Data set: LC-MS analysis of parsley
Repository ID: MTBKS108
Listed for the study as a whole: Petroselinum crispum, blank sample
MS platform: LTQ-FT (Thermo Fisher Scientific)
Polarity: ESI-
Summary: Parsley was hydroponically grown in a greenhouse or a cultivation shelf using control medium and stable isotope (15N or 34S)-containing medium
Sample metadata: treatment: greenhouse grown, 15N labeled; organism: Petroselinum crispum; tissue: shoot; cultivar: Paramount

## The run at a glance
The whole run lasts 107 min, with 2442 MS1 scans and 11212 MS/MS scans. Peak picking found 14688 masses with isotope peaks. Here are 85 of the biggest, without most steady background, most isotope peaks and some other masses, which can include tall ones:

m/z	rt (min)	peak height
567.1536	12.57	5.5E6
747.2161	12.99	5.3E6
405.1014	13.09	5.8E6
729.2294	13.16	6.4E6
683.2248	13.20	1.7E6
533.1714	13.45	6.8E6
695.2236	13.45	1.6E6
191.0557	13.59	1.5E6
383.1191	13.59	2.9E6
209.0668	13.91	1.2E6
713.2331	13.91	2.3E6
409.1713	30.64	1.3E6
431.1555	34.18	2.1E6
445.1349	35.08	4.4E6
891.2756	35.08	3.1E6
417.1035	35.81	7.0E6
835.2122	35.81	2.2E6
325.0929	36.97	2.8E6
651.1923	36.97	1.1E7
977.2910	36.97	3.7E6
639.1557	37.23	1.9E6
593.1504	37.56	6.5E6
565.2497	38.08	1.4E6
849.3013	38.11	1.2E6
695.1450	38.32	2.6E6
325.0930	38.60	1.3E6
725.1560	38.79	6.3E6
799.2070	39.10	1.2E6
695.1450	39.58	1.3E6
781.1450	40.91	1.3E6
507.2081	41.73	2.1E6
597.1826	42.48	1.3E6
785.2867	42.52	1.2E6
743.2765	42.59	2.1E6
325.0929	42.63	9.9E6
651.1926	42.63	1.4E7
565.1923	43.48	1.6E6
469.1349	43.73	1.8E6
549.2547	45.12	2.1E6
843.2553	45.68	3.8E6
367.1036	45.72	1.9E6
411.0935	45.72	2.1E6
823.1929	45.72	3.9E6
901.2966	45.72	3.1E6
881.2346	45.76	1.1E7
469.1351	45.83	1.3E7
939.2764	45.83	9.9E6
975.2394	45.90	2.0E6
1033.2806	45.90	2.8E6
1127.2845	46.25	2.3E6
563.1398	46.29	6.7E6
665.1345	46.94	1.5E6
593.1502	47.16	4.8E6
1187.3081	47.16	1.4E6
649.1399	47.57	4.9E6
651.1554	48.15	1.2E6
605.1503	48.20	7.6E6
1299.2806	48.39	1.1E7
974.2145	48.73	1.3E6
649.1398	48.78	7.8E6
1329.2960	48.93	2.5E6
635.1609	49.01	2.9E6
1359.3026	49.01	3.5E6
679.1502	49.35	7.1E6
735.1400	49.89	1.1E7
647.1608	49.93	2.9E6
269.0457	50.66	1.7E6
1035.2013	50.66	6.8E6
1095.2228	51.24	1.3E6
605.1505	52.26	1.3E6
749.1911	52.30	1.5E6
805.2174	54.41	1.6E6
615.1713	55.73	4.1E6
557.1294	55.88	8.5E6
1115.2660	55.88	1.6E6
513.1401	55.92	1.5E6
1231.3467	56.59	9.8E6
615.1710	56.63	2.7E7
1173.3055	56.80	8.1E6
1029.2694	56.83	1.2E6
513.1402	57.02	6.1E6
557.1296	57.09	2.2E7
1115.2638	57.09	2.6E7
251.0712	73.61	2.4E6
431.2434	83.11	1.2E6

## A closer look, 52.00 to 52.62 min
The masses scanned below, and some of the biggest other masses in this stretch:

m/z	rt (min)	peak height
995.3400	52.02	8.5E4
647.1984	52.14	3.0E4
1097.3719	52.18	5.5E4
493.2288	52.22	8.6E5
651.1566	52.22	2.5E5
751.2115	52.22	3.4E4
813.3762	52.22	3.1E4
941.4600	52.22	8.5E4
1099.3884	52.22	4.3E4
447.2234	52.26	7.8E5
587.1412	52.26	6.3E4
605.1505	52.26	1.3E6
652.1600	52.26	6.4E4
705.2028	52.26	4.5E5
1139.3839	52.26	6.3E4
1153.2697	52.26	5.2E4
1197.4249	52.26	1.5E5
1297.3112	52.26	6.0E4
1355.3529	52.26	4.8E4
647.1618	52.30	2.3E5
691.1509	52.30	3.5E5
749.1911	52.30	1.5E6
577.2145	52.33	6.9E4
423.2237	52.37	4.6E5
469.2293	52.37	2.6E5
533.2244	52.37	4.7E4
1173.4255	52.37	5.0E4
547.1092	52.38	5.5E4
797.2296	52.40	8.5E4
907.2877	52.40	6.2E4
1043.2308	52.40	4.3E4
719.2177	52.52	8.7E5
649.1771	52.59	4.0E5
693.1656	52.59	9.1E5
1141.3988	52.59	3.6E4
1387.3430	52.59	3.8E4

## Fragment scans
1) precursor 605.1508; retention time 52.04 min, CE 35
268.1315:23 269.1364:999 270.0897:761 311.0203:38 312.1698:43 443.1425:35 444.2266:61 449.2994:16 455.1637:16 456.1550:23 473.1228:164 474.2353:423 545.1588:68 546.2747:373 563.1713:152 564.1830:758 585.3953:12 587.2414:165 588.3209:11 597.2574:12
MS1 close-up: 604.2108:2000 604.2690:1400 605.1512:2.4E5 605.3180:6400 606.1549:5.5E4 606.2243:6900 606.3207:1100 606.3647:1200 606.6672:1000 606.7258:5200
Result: Tentative composition C28H29O15-. This scan alone may not settle the call. Some main peaks are unassigned, so the spectrum may be mixed.

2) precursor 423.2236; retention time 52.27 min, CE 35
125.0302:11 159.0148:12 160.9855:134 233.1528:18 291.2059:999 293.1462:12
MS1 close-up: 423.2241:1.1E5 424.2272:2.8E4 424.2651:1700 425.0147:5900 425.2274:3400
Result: Ion formula C19H35O10-; adduct and structure open. This scan alone may not settle the call. Some main peaks are unassigned, so the spectrum may be mixed.

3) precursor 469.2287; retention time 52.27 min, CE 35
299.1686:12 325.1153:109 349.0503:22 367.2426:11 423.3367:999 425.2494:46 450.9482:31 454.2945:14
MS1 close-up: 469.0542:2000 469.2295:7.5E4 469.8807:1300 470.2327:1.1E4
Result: Ion formula C20H37O12-; adduct and structure open. Another ion of the same compound would help confirm this. Some main peaks are unassigned, so the spectrum may be mixed.

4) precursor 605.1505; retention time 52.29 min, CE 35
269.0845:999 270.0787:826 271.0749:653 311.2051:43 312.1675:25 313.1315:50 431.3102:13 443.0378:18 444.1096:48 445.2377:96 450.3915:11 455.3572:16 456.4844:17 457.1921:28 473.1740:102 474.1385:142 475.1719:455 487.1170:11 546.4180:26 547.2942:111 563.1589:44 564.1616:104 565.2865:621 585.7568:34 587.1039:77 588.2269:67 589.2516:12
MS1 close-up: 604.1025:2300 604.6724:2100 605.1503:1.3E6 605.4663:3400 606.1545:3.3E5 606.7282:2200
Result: Tentative composition C28H29O15-. This scan alone may not settle the call. Some main peaks are unassigned, so the spectrum may be mixed.

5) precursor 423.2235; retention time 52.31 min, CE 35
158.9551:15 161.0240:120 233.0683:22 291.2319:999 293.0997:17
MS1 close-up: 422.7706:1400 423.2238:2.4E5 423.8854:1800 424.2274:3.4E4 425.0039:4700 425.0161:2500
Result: Ion formula C19H35O10-; adduct and structure open. This scan alone may not settle the call. Some main peaks are unassigned, so the spectrum may be mixed.

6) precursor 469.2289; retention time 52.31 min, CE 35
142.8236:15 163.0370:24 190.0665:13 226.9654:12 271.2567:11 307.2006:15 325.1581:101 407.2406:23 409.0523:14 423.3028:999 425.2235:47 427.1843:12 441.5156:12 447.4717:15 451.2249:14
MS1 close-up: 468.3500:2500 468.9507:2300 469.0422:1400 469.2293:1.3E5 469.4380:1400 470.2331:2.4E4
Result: Ion formula C20H37O12-; adduct and structure open. Another ion of the same compound would help confirm this. Some main peaks are unassigned, so the spectrum may be mixed.

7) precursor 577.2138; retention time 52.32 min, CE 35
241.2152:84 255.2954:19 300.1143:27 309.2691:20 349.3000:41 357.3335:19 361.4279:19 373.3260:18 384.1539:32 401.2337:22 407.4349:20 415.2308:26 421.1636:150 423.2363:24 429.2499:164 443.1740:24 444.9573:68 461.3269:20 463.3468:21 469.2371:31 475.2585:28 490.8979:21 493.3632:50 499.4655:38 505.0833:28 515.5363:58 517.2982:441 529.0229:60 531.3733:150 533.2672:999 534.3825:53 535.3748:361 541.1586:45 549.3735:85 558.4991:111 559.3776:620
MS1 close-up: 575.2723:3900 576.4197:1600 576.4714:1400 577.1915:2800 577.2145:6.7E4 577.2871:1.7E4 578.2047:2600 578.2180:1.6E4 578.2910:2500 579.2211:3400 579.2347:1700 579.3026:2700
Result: Tentative composition C25H37O15-. Some main peaks are unassigned, so the spectrum may be mixed.

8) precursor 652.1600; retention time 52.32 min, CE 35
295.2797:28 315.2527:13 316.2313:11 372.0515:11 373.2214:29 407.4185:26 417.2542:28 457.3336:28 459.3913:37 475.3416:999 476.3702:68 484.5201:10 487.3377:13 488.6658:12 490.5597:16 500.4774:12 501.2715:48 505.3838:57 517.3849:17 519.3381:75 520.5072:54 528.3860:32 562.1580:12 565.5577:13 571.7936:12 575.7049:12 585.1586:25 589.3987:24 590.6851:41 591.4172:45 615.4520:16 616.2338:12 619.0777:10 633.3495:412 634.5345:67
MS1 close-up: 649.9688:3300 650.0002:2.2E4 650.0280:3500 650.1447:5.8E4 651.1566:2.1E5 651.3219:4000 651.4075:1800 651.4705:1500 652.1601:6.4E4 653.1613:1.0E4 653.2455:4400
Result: Tentative composition C29H31O17-. The selected precursor is its M+1 isotope peak.

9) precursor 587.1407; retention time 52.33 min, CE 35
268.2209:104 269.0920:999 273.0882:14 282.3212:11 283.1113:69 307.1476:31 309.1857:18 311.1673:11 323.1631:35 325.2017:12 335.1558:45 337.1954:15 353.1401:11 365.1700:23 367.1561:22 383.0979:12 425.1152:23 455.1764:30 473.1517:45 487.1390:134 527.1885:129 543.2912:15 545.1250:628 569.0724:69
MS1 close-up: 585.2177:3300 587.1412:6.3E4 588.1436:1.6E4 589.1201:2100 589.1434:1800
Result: Tentative composition C28H27O14-. Another ion of the same compound would help confirm this. Some main peaks are unassigned, so the spectrum may be mixed.

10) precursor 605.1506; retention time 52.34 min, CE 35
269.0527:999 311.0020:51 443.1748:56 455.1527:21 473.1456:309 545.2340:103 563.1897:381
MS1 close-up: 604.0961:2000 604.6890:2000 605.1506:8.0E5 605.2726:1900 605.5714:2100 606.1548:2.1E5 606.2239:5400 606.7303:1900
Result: Tentative composition C28H29O15-.

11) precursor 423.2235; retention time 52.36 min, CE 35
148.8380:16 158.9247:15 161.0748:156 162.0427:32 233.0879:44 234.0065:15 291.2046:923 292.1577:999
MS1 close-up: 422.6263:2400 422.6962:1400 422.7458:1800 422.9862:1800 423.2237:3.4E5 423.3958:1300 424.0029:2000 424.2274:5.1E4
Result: Ion formula C19H35O10-; adduct and structure open. This scan alone may not settle the call. Some main peaks are unassigned, so the spectrum may be mixed.

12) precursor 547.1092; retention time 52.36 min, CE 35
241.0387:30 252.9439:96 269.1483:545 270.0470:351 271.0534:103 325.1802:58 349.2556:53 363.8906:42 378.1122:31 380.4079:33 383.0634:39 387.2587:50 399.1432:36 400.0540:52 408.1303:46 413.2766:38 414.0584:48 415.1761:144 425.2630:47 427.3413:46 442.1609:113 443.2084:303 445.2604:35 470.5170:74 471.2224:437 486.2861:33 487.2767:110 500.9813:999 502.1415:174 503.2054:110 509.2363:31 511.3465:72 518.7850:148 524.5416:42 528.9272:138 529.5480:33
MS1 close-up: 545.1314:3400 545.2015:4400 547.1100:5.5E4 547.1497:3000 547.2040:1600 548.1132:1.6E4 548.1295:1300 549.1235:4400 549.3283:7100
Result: Tentative composition C25H23O14-. Some main peaks are unassigned, so the spectrum may be mixed.

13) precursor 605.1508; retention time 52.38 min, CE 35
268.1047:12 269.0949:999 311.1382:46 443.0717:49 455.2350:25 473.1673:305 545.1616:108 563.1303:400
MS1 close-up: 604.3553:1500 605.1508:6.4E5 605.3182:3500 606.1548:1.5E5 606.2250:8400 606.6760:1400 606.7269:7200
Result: Tentative composition C28H29O15-. This scan alone may not settle the call.

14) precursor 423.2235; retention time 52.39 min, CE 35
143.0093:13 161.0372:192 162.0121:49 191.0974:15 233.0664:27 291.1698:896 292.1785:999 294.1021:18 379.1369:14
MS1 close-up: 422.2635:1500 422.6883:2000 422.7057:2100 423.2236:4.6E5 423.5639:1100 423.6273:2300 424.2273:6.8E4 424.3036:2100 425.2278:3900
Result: Ion formula C19H35O10-; adduct and structure open. This scan alone may not settle the call. Some main peaks are unassigned, so the spectrum may be mixed.

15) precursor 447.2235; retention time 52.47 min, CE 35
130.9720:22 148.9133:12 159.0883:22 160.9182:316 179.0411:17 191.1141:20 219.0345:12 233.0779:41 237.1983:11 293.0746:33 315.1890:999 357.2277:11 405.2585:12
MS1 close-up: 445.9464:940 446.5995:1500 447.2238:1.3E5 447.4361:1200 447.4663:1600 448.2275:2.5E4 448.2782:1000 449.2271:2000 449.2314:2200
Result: Tentative composition C21H35O10-. Another ion of the same compound would help confirm this. Some main peaks are unassigned, so the spectrum may be mixed.

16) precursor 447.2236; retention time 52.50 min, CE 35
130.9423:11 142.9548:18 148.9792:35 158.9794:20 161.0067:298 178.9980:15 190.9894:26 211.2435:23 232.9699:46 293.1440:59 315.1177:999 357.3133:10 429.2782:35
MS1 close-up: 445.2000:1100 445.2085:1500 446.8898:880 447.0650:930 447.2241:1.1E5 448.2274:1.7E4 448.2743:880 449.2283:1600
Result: Tentative composition C21H35O10-. Another ion of the same compound would help confirm this. Some main peaks are unassigned, so the spectrum may be mixed.

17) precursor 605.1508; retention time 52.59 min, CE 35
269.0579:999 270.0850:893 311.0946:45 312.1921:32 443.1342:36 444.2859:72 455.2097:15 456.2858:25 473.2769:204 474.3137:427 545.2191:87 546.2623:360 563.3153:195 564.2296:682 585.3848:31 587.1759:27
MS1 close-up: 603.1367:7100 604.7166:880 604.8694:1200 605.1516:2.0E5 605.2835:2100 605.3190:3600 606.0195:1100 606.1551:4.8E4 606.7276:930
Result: Tentative composition C28H29O15-. This scan alone may not settle the call. Some main peaks are unassigned, so the spectrum may be mixed.

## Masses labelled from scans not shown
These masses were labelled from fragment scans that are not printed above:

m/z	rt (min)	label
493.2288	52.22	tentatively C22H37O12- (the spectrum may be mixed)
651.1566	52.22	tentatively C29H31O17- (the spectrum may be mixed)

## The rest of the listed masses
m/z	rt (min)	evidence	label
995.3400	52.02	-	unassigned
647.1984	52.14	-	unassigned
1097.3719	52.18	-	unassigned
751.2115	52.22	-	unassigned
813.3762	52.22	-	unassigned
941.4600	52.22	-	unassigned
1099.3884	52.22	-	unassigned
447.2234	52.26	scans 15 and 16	tentatively C21H35O10- (the spectrum may be mixed)
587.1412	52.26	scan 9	tentatively C28H27O14- (the spectrum may be mixed)
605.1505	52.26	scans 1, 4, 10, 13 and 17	tentatively C28H29O15- (the spectrum may be mixed)
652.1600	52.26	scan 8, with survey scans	probably an isotope peak of 651.1566
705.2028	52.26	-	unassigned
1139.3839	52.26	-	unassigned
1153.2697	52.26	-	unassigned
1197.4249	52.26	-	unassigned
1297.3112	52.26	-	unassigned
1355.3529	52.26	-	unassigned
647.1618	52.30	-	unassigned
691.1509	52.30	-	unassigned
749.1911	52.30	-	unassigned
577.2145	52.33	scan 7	tentatively C25H37O15- (the spectrum may be mixed)
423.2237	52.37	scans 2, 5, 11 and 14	probably C19H35O10- (the spectrum may be mixed)
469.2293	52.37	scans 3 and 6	probably C20H37O12- (the spectrum may be mixed)
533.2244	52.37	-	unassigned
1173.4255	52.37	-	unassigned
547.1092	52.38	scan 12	tentatively C25H23O14- (the spectrum may be mixed)
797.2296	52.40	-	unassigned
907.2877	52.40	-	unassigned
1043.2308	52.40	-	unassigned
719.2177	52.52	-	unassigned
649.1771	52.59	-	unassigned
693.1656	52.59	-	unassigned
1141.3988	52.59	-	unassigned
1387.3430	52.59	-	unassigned